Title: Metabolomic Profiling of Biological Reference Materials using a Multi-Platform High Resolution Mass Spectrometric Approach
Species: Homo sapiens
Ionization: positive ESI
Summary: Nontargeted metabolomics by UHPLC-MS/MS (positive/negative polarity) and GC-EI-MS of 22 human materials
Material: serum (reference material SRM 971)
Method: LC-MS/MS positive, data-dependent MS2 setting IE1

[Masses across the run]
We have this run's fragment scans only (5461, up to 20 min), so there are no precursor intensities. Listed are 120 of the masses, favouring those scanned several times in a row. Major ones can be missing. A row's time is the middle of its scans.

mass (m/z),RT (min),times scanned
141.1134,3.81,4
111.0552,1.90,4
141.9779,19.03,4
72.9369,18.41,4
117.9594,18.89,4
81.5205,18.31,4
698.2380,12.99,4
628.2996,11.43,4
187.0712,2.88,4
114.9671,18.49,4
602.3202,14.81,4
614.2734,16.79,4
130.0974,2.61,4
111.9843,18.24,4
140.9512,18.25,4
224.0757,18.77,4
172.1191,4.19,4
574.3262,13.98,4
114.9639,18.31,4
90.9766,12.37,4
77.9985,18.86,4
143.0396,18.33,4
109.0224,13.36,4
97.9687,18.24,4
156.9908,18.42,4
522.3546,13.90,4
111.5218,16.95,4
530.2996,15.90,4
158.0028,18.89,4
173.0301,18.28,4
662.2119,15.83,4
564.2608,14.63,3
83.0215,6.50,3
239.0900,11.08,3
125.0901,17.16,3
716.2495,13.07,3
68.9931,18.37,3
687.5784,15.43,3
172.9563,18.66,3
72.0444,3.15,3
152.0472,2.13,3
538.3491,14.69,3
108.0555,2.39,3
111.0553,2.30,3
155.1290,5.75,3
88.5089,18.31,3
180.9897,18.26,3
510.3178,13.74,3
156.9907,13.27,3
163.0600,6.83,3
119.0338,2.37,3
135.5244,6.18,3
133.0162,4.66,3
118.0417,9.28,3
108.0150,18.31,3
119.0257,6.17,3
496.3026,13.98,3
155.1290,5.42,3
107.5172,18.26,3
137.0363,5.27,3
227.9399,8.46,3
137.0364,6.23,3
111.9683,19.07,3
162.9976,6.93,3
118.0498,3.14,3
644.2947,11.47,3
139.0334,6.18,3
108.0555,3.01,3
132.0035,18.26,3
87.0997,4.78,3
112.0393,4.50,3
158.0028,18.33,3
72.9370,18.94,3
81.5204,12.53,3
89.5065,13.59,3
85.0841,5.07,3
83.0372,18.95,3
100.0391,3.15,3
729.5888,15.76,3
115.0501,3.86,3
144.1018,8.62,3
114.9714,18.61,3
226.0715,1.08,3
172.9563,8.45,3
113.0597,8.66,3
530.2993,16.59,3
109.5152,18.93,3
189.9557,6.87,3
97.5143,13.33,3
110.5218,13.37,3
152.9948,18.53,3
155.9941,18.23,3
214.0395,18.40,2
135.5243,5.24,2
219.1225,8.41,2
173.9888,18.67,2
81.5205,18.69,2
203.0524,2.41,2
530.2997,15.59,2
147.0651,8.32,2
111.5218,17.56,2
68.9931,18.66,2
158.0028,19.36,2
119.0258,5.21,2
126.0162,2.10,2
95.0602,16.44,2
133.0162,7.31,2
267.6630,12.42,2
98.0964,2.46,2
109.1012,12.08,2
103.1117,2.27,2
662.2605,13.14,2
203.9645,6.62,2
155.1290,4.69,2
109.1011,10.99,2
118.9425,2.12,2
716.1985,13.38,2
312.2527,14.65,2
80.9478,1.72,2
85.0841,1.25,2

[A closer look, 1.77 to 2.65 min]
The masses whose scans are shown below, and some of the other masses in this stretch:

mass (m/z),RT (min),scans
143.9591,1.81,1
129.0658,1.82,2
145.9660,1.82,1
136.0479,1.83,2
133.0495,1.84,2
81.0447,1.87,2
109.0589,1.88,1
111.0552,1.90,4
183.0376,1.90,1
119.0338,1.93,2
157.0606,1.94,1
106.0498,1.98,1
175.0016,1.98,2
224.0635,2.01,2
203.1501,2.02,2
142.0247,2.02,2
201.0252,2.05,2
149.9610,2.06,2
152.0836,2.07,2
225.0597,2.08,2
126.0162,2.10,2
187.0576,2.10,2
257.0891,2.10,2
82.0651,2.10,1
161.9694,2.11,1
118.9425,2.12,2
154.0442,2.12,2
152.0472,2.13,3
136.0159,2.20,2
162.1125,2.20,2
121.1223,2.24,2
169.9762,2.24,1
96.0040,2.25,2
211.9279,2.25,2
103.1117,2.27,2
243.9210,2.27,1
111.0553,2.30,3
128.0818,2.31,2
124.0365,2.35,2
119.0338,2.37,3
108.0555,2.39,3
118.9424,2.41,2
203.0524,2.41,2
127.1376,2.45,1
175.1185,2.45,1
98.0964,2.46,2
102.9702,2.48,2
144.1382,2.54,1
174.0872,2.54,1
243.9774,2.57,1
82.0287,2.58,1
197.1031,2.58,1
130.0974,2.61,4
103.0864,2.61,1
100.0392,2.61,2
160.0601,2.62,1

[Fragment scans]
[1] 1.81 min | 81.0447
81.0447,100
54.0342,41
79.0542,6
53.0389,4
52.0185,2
C4H5N2+; most likely C4H4N2 as [M+H]+. No structure assigned.
Possible structures for C4H4N2 [M+H]+ (probability):
- Pyrazine, c1cnccn1: 0.28
- Pyrimidine, c1cncnc1: 0.16
- Pyridazine, c1ccnnc1: 0.05
- not listed: 0.51
Peak assignments:
- 81.0447 C4H5N2+ precursor
- 54.0342 C3H4N+
- 52.0185 C3H2N+

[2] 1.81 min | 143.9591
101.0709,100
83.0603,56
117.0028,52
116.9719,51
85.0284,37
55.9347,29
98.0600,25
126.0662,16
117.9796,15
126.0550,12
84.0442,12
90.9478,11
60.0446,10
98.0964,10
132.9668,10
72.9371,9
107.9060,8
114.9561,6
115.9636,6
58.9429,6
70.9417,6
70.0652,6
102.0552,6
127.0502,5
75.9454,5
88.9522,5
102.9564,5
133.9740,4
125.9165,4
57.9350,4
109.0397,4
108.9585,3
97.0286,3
No confident formula. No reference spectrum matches.

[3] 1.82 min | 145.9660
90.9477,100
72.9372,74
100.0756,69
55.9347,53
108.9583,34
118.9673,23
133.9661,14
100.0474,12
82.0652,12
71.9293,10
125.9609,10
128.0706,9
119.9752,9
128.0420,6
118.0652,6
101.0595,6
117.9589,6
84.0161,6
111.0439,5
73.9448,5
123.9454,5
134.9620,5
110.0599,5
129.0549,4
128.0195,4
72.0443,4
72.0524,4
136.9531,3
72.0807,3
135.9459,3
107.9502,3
Likely inorganic or metal-containing ion.

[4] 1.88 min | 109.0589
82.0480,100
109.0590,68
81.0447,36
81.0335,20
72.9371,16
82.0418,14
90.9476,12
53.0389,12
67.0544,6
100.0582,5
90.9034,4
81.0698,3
The ion is C5H6N3+. The selected precursor is its M+1 isotope peak.

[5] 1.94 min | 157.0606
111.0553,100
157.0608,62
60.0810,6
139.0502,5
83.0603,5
The ion is C6H9N2O3+.
Peak assignments:
- 157.0608 C6H9N2O3+ precursor
- 139.0502 C6H7N2O2+
- 111.0553 C5H7N2O+
- 83.0603 C4H7N2+

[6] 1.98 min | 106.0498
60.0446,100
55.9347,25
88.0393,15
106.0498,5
C3H8NO3+; most likely C3H7NO3 as [M+H]+. No structure assigned. Likely class: Carboxylic acids and derivatives.
Possible structures for C3H7NO3 [M+H]+ (probability):
- SERINE, NC(CO)C(=O)O: 0.40
- not listed: 0.60
Peak assignments:
- 106.0498 C3H8NO3+ precursor
- 88.0393 C3H6NO2+
- 60.0446 C2H6NO+

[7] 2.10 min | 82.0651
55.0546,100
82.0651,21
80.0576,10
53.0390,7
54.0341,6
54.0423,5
The ion is C5H8N+. This ion alone may not settle the call.
Peak assignments:
- 82.0651 C5H8N+ precursor
- 55.0546 C4H7+
- 54.0341 C3H4N+
- 53.0390 C4H5+

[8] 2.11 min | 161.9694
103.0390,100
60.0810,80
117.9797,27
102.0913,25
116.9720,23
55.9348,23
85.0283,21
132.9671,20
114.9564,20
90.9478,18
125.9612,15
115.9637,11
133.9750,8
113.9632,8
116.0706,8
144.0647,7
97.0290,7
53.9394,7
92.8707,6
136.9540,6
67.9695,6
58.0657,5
Losses from the precursor: CO2 to 117.9797, CH2O2 to 115.9637. No confident formula. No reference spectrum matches.

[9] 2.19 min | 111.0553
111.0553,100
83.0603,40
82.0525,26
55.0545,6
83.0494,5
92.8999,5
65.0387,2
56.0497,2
Likely Imidazole-4-acetaldehyde, O=CCc1c[nH]cn1 (C5H6N2O, [M+H]+).
Possible structures for C5H6N2O [M+H]+ (probability):
- Imidazole-4-acetaldehyde, O=CCc1c[nH]cn1: 0.73
- not listed: 0.27
Peak assignments:
- 111.0553 C5H7N2O+ precursor
- 83.0603 C4H7N2+
- 55.0545 C4H7+

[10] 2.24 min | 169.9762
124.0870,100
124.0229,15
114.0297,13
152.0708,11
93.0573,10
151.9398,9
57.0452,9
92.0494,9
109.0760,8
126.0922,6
No confident formula. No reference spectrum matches.

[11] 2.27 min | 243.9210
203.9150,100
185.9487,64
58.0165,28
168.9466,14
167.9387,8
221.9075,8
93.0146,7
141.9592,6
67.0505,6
Likely inorganic or metal-containing ion.

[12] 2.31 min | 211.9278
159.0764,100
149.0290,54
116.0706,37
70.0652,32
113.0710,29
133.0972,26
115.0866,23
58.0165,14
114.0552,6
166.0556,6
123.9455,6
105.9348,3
Likely inorganic or metal-containing ion. A better scan would help confirm this.

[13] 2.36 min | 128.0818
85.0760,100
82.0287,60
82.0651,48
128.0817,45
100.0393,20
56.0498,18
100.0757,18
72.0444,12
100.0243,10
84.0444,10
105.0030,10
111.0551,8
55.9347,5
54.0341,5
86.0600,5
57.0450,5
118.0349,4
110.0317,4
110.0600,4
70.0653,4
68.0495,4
Comes out with scan 9, and together they fit one molecule, C5H6N2O, as [M+H]+ there and [M+NH4]+ here. The ion is then C5H10N3O+.
Peak assignments:
- 128.0817 C5H10N3O+ precursor
- 111.0551 C5H7N2O+
- 86.0600 C4H8NO+
- 85.0760 C4H9N2+
- 84.0444 C4H6NO+
- 82.0287 C4H4NO+
- 72.0444 C3H6NO+
- 57.0450 C2H5N2+
- 56.0498 C3H6N+
- 54.0341 C3H4N+

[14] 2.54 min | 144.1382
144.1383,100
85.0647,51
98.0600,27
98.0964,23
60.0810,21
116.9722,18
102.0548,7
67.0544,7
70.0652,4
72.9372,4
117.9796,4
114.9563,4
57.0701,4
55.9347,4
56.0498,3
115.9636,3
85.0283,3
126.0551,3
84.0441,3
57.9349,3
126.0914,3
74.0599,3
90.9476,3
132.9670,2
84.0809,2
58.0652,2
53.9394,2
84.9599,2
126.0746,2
C8H18NO+; most likely C8H17NO as [M+H]+. No structure assigned. A better scan would help confirm this.
Peak assignments:
- 144.1383 C8H18NO+ precursor
- 98.0964 C6H12N+
- 85.0647 C5H9O+
- 84.0809 C5H10N+
- 74.0599 C3H8NO+
- 70.0652 C4H8N+
- 67.0544 C5H7+
- 60.0810 C3H10N+
- 58.0652 C3H8N+
- 57.0701 C4H9+
- 56.0498 C3H6N+

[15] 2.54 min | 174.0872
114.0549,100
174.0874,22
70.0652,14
The ion is C6H12N3O3+.
Possible structures for C6H11N3O3 [M+H]+ (probability):
- 2-oxoarginine, N=C(N)NCCCC(=O)C(=O)O: 0.41
- not listed: 0.59
Peak assignments:
- 174.0874 C6H12N3O3+ precursor
- 114.0549 C5H8NO2+
- 70.0652 C4H8N+

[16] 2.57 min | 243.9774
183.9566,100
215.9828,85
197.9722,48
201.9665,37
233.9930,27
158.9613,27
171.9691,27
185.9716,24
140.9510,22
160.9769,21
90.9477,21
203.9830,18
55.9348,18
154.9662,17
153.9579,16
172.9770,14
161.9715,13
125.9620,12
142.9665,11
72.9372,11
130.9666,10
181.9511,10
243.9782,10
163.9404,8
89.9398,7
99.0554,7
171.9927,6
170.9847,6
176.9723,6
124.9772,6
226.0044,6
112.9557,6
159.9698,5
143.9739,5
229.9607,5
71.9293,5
Losses from the precursor: CO to 215.9828, C2H2O to 201.9665, CH2O2 to 197.9722, C2H4O2 to 183.9566. No confident formula. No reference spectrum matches.

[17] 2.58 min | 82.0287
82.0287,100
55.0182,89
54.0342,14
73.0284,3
The ion is C4H4NO+.
Peak assignments:
- 82.0287 C4H4NO+ precursor
- 55.0182 C3H3O+
- 54.0342 C3H4N+

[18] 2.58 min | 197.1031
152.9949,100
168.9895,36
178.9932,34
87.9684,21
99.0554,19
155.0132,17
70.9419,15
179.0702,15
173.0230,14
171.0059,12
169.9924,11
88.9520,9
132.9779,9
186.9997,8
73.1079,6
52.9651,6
Best ion formula, uncertain: C8H13N4O2+. A better scan would help confirm this. Some main peaks are unassigned, so the spectrum may be mixed.

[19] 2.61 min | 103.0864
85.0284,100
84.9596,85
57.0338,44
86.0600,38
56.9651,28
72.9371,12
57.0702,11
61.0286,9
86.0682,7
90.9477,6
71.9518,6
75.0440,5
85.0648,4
Best ion formula, uncertain: C4H11N2O+. Some main peaks are unassigned, so the spectrum may be mixed.

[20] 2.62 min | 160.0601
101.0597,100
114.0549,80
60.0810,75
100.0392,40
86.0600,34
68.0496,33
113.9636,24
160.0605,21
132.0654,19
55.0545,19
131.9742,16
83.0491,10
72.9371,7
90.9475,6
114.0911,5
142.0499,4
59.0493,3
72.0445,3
Best ion formula, uncertain: C6H10NO4+.
Peak assignments:
- 160.0605 C6H10NO4+ precursor
- 132.0654 C5H10NO3+
- 114.0549 C5H8NO2+
- 101.0597 C5H9O2+
- 100.0392 C4H6NO2+
- 86.0600 C4H8NO+
- 83.0491 C5H7O+
- 68.0496 C4H6N+
- 60.0810 C3H10N+
- 55.0545 C4H7+

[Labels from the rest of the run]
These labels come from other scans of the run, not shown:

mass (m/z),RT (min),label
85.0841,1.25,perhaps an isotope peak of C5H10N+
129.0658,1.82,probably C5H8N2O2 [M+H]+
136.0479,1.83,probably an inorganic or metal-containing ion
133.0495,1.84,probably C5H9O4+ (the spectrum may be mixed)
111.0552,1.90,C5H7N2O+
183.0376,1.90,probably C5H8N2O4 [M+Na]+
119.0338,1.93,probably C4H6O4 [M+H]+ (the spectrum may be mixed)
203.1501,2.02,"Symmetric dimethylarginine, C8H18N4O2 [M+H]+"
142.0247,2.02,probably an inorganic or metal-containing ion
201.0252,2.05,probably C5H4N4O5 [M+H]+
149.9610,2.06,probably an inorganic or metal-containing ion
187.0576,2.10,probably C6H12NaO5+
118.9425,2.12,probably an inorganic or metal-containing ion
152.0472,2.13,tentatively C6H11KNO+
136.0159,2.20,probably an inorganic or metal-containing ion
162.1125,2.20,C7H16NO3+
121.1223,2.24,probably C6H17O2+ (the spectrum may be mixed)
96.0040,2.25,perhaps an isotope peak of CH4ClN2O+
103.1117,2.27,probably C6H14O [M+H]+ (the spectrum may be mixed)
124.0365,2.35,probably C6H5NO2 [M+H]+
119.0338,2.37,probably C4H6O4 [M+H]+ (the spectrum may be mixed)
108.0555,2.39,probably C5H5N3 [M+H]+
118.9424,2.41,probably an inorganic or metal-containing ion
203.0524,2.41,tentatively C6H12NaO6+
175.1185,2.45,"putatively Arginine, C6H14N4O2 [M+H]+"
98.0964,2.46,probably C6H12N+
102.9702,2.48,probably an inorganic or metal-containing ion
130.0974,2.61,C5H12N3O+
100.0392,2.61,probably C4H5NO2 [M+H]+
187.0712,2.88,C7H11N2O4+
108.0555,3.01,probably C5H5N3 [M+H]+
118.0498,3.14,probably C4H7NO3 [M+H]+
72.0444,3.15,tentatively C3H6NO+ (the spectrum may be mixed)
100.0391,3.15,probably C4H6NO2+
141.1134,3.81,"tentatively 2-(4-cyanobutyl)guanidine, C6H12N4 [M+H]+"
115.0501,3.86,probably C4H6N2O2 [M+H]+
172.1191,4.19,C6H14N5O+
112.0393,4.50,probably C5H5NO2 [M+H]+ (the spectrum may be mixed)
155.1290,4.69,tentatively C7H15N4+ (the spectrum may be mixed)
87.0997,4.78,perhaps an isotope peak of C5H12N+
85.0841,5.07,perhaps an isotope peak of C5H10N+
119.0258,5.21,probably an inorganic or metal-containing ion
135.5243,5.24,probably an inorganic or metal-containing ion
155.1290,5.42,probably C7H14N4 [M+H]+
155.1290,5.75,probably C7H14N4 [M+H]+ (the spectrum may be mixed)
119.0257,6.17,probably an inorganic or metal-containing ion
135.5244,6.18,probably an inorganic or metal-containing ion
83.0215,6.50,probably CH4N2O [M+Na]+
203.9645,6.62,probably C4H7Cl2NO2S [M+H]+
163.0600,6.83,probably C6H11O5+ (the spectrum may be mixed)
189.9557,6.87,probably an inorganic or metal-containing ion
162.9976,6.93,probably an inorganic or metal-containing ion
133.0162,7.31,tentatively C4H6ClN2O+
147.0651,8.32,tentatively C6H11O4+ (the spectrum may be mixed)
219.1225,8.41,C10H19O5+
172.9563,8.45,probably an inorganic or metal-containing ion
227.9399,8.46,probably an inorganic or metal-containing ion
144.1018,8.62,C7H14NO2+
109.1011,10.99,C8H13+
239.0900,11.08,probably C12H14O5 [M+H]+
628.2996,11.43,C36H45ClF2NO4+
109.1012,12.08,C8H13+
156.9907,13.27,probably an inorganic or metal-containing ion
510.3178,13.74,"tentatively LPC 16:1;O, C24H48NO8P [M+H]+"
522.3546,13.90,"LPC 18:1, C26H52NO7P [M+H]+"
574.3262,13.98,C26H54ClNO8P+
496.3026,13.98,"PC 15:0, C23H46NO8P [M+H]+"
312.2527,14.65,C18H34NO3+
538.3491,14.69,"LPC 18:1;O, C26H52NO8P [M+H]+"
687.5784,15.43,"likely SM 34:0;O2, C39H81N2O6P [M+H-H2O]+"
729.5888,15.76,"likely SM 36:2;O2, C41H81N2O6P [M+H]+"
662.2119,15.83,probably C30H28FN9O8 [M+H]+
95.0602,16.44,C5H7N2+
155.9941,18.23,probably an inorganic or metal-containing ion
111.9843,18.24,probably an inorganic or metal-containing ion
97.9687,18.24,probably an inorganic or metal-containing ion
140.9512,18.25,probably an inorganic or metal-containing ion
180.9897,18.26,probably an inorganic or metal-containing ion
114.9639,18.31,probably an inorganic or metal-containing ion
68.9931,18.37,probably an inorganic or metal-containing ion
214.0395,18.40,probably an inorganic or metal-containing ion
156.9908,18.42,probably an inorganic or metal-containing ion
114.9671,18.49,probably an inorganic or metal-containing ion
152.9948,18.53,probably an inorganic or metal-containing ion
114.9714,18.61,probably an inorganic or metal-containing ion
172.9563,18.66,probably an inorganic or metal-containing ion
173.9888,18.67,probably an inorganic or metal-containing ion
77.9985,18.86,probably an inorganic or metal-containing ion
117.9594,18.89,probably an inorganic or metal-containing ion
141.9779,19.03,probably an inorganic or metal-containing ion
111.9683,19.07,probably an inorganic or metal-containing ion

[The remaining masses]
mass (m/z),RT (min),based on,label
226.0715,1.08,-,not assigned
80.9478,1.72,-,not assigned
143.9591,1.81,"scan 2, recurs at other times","not assigned (perhaps background, or a peak's tail)"
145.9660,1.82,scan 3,probably an inorganic or metal-containing ion
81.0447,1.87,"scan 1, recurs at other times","probably C4H4N2 [M+H]+ (perhaps background, or a peak's tail)"
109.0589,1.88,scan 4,perhaps an isotope peak of C5H6N3+
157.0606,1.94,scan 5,C6H9N2O3+
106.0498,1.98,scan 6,probably C3H7NO3 [M+H]+
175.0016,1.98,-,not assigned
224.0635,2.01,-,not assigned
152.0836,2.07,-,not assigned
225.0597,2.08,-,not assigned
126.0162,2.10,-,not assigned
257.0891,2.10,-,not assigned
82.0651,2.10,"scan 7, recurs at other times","probably C5H8N+ (perhaps background, or a peak's tail)"
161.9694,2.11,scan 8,not assigned
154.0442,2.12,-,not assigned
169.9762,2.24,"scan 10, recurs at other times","not assigned (perhaps background, or a peak's tail)"
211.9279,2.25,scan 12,probably an inorganic or metal-containing ion
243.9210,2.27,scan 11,probably an inorganic or metal-containing ion
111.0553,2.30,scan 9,"likely Imidazole-4-acetaldehyde, C5H6N2O [M+H]+"
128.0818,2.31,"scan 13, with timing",probably [M+NH4]+ of the molecule that gives 111.0553 (likely Imidazole-4-acetaldehyde)
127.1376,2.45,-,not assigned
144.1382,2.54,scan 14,probably C8H17NO [M+H]+
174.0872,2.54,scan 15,C6H12N3O3+
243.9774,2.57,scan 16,not assigned
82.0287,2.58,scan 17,C4H4NO+
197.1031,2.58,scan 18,tentatively C8H13N4O2+ (the spectrum may be mixed)
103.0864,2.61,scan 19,tentatively C4H11N2O+ (the spectrum may be mixed)
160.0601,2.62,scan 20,tentatively C6H10NO4+
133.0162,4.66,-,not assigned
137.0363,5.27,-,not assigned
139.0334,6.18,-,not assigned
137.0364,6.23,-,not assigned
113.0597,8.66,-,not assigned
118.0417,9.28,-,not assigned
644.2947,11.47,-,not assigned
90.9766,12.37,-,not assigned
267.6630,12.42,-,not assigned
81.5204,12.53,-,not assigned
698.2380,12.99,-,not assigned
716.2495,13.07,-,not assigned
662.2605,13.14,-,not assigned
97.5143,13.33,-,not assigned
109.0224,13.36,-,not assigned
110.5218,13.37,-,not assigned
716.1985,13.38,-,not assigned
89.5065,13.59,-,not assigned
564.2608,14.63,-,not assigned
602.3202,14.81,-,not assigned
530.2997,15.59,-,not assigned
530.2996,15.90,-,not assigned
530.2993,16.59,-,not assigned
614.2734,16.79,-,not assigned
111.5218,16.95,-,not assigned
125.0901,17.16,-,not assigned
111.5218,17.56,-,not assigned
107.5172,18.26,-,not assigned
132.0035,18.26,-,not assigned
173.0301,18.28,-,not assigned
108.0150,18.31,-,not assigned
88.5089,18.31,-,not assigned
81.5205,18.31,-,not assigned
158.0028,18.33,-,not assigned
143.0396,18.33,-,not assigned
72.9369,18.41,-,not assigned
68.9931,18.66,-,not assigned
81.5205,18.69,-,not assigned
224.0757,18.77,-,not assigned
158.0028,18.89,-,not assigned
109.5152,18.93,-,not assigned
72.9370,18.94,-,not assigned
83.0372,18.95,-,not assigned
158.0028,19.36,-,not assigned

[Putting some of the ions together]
- At 2.30 min, 2 masses probably come from one molecule, likely Imidazole-4-acetaldehyde (C5H6N2O): 111.0553 [M+H]+ and 128.0818 [M+NH4]+.